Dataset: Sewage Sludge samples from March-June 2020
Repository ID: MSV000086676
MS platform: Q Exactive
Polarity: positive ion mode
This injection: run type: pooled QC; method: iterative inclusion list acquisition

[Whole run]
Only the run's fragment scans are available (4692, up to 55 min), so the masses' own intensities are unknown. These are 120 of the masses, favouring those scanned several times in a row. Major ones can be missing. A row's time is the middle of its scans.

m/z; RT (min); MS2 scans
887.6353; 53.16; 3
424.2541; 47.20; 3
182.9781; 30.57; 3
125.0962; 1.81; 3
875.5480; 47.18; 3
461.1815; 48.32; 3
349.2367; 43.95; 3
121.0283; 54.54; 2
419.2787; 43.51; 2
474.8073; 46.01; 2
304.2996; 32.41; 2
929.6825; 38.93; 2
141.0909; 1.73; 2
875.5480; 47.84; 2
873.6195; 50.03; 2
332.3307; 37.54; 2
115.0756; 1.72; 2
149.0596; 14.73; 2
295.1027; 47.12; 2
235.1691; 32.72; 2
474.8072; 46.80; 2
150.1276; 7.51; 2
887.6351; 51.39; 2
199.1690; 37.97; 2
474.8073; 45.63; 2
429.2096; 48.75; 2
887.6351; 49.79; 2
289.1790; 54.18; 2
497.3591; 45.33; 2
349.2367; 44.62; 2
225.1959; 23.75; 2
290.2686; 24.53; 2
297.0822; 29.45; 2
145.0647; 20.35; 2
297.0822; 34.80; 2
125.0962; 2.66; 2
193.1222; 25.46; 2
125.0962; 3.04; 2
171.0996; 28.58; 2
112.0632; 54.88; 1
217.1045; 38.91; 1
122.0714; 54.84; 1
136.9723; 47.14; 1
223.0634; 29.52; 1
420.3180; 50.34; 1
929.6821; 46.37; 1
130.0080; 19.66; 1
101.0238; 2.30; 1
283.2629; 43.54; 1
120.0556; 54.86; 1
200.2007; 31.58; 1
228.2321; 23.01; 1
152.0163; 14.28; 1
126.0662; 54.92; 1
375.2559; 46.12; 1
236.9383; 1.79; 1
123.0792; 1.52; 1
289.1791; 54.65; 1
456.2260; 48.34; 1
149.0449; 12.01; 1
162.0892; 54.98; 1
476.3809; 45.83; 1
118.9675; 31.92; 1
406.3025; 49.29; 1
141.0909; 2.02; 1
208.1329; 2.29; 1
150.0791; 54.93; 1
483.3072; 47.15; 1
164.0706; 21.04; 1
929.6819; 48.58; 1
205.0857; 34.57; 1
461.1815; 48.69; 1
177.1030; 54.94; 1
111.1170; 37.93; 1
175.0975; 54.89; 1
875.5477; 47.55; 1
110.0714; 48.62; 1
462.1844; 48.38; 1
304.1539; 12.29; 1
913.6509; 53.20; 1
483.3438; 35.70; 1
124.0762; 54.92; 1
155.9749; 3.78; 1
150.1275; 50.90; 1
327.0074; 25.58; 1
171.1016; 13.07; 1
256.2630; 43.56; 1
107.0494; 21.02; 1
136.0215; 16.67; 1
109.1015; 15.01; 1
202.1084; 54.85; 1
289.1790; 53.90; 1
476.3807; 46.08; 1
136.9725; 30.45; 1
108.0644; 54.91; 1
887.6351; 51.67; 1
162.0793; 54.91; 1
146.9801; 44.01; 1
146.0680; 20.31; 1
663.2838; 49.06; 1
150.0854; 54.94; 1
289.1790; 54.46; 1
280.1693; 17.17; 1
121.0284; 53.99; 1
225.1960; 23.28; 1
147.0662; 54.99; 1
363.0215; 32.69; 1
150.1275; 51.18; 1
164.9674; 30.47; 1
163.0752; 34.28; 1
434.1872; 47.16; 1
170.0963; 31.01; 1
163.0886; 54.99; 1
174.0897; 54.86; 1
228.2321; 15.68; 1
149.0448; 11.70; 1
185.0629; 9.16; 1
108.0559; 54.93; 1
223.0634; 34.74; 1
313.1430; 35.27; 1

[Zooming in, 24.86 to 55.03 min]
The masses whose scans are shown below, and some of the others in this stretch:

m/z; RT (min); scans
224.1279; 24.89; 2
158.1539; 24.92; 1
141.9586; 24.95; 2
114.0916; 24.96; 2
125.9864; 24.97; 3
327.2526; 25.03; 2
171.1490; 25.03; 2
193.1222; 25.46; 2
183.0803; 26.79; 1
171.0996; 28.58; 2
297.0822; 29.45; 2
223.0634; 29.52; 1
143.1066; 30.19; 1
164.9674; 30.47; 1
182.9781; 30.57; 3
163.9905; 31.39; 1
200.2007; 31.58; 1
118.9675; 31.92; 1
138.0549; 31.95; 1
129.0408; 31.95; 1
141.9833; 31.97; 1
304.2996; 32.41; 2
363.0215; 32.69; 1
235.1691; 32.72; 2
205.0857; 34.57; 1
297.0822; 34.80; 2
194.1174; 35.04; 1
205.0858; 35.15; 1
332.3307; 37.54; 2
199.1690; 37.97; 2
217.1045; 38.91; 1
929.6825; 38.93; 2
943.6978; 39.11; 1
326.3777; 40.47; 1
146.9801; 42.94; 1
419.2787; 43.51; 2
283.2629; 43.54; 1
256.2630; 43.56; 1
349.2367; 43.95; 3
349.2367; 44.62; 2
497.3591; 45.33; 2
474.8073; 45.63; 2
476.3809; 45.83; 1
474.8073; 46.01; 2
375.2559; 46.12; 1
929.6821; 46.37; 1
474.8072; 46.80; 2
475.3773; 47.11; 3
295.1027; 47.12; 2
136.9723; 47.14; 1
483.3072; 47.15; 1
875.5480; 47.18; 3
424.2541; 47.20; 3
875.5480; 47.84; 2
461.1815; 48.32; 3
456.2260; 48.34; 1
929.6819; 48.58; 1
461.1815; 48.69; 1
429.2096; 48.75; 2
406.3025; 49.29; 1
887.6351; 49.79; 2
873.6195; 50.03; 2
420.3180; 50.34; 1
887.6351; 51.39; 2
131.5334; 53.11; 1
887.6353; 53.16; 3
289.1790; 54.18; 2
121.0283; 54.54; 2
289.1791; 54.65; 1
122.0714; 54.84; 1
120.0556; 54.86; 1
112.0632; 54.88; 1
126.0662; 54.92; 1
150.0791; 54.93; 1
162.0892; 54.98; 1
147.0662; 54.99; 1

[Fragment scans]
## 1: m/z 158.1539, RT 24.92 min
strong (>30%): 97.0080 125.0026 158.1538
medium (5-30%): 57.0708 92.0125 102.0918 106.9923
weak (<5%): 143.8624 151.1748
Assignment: Likely formula C9H19NO ([M+H]+, ion C9H20NO+).

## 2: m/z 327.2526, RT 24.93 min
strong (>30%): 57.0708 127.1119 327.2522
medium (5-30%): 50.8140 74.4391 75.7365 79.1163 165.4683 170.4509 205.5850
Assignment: Best ion formula, uncertain: C19H35O4+.
Assigned peaks:
57.0708 = C4H9+
127.1119 = C8H15O+
327.2522 = C19H35O4+ (precursor)

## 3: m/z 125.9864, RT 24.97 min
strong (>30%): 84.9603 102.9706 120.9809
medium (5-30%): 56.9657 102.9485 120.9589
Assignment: Reads as inorganic or metal-containing ion.

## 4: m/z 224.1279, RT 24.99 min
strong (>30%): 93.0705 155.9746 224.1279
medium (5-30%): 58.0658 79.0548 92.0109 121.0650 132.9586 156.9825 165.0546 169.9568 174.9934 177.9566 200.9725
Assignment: Best ion formula, uncertain: C12H18NO3+.

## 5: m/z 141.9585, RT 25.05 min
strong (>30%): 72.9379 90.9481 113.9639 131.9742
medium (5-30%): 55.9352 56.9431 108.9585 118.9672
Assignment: Reads as inorganic or metal-containing ion.

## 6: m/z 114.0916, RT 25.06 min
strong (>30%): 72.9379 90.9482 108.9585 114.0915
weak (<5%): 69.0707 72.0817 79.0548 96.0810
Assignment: Best ion formula, uncertain: C6H12NO+. Much of the strong signal is not assigned to this ion.

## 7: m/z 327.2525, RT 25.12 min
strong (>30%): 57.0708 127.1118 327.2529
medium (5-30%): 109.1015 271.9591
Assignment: Best ion formula, uncertain: C19H35O4+.
Assigned peaks:
57.0708 = C4H9+
109.1015 = C8H13+
127.1118 = C8H15O+
327.2529 = C19H35O4+ (precursor)

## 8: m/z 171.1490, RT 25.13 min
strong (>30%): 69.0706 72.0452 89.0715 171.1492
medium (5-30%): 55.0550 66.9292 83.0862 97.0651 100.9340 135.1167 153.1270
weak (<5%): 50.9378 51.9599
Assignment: Tentatively 3-Cyclohexyl-1,1-dimethylurea, CN(C)C(=O)NC1CCCCC1 (C9H18N2O, [M+H]+).
Chance of each structure for C9H18N2O [M+H]+:
3-Cyclohexyl-1,1-dimethylurea, CN(C)C(=O)NC1CCCCC1: 0.60
something else: 0.40
Assigned peaks:
55.0550 = C4H7+
69.0706 = C5H9+
72.0452 = C3H6NO+ (loss of C6H13N)
83.0862 = C6H11+ (loss of C3H8N2O)
89.0715 = C3H9N2O+ (loss of C6H10)
97.0651 = C6H9O+ (loss of C3H10N2)
171.1492 = C9H19N2O+ (precursor)

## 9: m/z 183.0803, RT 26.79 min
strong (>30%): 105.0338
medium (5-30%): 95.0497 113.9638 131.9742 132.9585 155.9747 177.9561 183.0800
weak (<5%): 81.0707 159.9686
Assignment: C13H10O, seen as [M+H]+; assigned to Benzophenone, O=C(c1ccccc1)c1ccccc1.
Chance of each structure for C13H10O [M+H]+:
Benzophenone, O=C(c1ccccc1)c1ccccc1: 0.93
something else: 0.07
Assigned peaks:
95.0497 = C6H7O+ (loss of C7H4)
105.0338 = C7H5O+ benzoyl
183.0800 = C13H11O+ (precursor)

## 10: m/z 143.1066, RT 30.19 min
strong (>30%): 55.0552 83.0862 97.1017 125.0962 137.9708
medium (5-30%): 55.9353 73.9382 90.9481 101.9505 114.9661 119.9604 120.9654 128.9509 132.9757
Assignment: Best ion formula, uncertain: C8H15O2+. This spectrum alone may not be enough to confirm it. Much of the strong signal is not assigned to this ion.

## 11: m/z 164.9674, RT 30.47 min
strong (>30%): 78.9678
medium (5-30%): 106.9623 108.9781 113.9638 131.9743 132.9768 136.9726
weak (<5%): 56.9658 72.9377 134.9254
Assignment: Ion formula C4H5O3S2+; adduct and structure open. Another ion of the same compound would help confirm this.
Assigned peaks:
78.9678 = CH3S2+ (loss of C3H2O3)
106.9623 = C2H3OS2+ (loss of C2H2O2)
108.9781 = C2H5OS2+ (loss of C2O2)
136.9726 = C3H5O2S2+ (loss of CO)

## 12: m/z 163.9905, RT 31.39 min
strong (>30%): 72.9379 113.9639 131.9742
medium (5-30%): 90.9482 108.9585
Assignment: Reads as inorganic or metal-containing ion.

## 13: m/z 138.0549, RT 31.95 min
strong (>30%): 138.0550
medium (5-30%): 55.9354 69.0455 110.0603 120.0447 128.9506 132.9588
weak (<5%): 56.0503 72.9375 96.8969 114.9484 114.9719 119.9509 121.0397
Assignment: Best ion formula, uncertain: C7H8NO2+. This spectrum alone may not be enough to confirm it.

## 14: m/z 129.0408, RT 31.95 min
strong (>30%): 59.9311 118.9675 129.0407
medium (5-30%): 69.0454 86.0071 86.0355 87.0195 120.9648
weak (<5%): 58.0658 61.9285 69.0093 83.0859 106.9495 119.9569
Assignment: Ion formula C3H5N4O2+; adduct and structure open.

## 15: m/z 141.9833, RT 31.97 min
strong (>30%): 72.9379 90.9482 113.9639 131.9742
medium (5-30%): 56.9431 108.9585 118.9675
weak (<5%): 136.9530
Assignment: Reads as inorganic or metal-containing ion.

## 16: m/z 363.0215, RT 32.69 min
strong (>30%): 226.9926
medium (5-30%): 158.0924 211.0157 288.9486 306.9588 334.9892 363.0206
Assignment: C14H16ClO5PS, seen as [M+H]+; assigned to Coumaphos, CCOP(=S)(OCC)Oc1ccc2c(C)c(Cl)c(=O)oc2c1. Likely class: Coumarins and derivatives.
Chance of each structure for C14H16ClO5PS [M+H]+:
Coumaphos, CCOP(=S)(OCC)Oc1ccc2c(C)c(Cl)c(=O)oc2c1: 0.91
something else: 0.09
Assigned peaks:
288.9486 = C10H7ClO4PS+ (loss of C4H10O)
363.0206 = C14H17ClO5PS+ (precursor)

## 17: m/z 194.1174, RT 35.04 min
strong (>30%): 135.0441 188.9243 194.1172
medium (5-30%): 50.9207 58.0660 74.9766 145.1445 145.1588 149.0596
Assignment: Ion formula C11H16NO2+; adduct and structure open.
Assigned peaks:
58.0660 = C3H8N+
135.0441 = C8H7O2+ (loss of C3H9N)
149.0596 = C9H9O2+ (loss of C2H7N)
194.1172 = C11H16NO2+ (precursor)

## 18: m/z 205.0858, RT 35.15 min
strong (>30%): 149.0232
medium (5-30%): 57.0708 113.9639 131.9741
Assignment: [M+H-H2O]+ of C12H14O4, probably Monobutyl phthalate, CCCCOC(=O)c1ccccc1C(=O)O. Likely class: Benzene and substituted derivatives.
Chance of each structure for C12H14O4 [M+H-H2O]+:
Monobutyl phthalate, CCCCOC(=O)c1ccccc1C(=O)O: 0.73
something else: 0.27
Assigned peaks:
57.0708 = C4H9+
149.0232 = C8H5O3+ (loss of C4H8)

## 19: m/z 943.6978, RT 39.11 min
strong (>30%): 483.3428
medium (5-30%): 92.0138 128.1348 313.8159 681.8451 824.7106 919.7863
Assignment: Ion formula C58H96NaO8+; adduct and structure open. Another ion of the same compound would help confirm this.

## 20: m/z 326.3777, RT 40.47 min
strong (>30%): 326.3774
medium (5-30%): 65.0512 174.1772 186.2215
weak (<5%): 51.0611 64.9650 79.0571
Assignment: Ion formula C22H48N+; adduct and structure open.

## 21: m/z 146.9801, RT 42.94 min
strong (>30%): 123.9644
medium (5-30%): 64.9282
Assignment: Reads as magnesium adduct ion (MgC2H4N2O2Cl+).

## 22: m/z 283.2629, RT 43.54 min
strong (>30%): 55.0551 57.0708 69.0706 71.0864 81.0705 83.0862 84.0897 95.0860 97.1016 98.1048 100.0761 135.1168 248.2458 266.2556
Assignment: Ion formula C18H35O2+; adduct and structure open.
Assigned peaks:
55.0551 = C4H7+
57.0708 = C4H9+
69.0706 = C5H9+
71.0864 = C5H11+
81.0705 = C6H9+
83.0862 = C6H11+
95.0860 = C7H11+
97.1016 = C7H13+
135.1168 = C10H15+

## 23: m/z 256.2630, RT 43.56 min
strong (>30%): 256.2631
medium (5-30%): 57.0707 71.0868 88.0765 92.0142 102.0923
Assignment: Likely 4-Dodecylmorpholine, CCCCCCCCCCCCN1CCOCC1 or a close isomer (C16H33NO, [M+H]+).
Chance of each structure for C16H33NO [M+H]+:
4-Dodecylmorpholine, CCCCCCCCCCCCN1CCOCC1: 0.49
something else: 0.51
Assigned peaks:
57.0707 = C4H9+
88.0765 = C4H10NO+
102.0923 = C5H12NO+
256.2631 = C16H34NO+ (precursor)

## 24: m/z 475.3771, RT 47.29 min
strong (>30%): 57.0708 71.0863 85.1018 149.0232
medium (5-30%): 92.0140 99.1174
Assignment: Likely formula C30H50O4 ([M+H]+, ion C30H51O4+). Likely class: Benzene and substituted derivatives.
Chance of each structure for C30H50O4 [M+H]+:
bis(9-methyldecyl) benzene-1,2-dicarboxylate, CC(C)CCCCCCCCOC(=O)c1ccccc1C(=O)OCCCCCCCCC(C)C: 0.15
Diundecyl phthalate, CCCCCCCCCCCOC(=O)c1ccccc1C(=O)OCCCCCCCCCCC: 0.07
bis(3,7,7-trimethyloctyl) benzene-1,2-dicarboxylate, CC(CCCC(C)(C)C)CCOC(=O)c1ccccc1C(=O)OCCC(C)CCCC(C)(C)C: 0.05
something else: 0.73
Assigned peaks:
57.0708 = C4H9+
71.0863 = C5H11+
85.1018 = C6H13+
99.1174 = C7H15+
149.0232 = C8H5O3+

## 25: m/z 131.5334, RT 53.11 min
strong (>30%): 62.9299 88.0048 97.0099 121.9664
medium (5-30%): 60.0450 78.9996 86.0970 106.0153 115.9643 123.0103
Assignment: Formula: undetermined. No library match.

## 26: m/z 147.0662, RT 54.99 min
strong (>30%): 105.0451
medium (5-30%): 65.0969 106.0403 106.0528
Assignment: Likely formula C7H6N4 ([M+H]+, ion C7H7N4+).
Chance of each structure for C7H6N4 [M+H]+:
1,2,4-benzotriazin-3-amine, Nc1nnc2ccccc2n1: 0.22
pyrimido[2,1-c][1,2,4]triazepine, C1=CN2C=CC=NC2=NN=C1: 0.06
something else: 0.72
Assigned peaks:
105.0451 = C6H5N2+ (loss of CH2N2)
106.0403 = C5H4N3+ (loss of C2H3N)
106.0528 = C6H6N2+•

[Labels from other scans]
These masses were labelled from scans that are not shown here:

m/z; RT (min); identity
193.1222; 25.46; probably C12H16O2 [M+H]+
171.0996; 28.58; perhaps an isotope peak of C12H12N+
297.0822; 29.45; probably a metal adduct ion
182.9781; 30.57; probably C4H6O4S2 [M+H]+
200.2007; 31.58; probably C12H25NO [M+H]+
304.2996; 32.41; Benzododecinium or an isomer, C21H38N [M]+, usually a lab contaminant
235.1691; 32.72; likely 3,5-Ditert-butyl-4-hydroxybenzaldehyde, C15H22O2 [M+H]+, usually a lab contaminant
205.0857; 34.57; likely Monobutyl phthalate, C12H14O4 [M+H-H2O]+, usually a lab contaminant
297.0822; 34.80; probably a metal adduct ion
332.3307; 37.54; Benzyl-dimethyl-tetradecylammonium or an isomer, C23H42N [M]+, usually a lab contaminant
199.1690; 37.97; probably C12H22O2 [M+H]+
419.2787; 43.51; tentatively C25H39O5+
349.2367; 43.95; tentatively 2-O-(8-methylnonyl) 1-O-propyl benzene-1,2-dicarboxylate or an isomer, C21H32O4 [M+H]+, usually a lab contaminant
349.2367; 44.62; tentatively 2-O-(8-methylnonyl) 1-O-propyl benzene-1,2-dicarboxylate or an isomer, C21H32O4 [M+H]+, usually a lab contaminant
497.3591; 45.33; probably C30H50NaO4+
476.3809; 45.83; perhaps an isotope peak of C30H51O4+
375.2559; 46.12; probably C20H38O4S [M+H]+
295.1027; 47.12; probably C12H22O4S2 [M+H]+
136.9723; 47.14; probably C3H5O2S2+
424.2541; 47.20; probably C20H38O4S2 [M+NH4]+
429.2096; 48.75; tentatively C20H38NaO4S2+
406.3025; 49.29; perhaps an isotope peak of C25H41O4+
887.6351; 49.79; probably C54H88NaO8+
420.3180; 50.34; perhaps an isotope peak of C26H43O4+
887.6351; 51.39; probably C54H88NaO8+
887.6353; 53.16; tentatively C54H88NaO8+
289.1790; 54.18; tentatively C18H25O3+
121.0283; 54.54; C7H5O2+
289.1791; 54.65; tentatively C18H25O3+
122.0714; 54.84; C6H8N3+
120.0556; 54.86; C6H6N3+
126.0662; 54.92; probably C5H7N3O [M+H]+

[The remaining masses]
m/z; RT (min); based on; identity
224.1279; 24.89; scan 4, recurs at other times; tentatively C12H18NO3+ (perhaps background, or a peak's tail)
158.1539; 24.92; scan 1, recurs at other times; probably C9H19NO [M+H]+ (perhaps background, or a peak's tail)
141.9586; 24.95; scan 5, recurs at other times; probably an inorganic or metal-containing ion (perhaps background, or a peak's tail)
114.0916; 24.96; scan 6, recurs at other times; tentatively C6H12NO+ (the spectrum may be mixed) (perhaps background, or a peak's tail)
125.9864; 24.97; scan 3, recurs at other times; probably an inorganic or metal-containing ion (perhaps background, or a peak's tail)
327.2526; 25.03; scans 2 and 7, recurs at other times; tentatively C19H35O4+ (perhaps background, or a peak's tail)
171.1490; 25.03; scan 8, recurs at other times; tentatively 3-Cyclohexyl-1,1-dimethylurea, C9H18N2O [M+H]+ (perhaps background, or a peak's tail)
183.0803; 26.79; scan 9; Benzophenone, C13H10O [M+H]+, usually a lab contaminant
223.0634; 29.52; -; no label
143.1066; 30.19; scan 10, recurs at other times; tentatively C8H15O2+ (the spectrum may be mixed) (perhaps background, or a peak's tail)
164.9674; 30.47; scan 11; probably C4H5O3S2+
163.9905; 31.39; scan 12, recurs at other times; probably an inorganic or metal-containing ion (perhaps background, or a peak's tail)
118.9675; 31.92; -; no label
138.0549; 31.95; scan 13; tentatively C7H8NO2+
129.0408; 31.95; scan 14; probably C3H5N4O2+
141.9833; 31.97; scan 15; probably an inorganic or metal-containing ion
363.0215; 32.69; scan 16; Coumaphos, C14H16ClO5PS [M+H]+
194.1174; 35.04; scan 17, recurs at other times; C11H16NO2+ (perhaps background, or a peak's tail)
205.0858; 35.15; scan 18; likely Monobutyl phthalate, C12H14O4 [M+H-H2O]+, usually a lab contaminant
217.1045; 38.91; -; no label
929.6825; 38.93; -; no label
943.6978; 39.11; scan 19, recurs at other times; probably C58H96NaO8+ (perhaps background, or a peak's tail)
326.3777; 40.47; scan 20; probably C22H48N+
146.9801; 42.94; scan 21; probably a magnesium adduct ion
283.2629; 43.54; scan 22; C18H35O2+
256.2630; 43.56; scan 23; likely 4-Dodecylmorpholine or an isomer, C16H33NO [M+H]+, usually a lab contaminant
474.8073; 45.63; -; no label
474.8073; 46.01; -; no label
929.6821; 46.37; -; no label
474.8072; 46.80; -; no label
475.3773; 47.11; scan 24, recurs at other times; probably C30H50O4 [M+H]+ (perhaps background, or a peak's tail)
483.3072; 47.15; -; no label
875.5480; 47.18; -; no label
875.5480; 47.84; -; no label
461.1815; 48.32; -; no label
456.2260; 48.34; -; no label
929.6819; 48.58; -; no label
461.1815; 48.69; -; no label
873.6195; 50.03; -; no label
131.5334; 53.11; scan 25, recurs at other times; no label (perhaps background, or a peak's tail)
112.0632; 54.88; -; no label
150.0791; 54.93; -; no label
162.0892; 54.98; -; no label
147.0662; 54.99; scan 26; probably C7H6N4 [M+H]+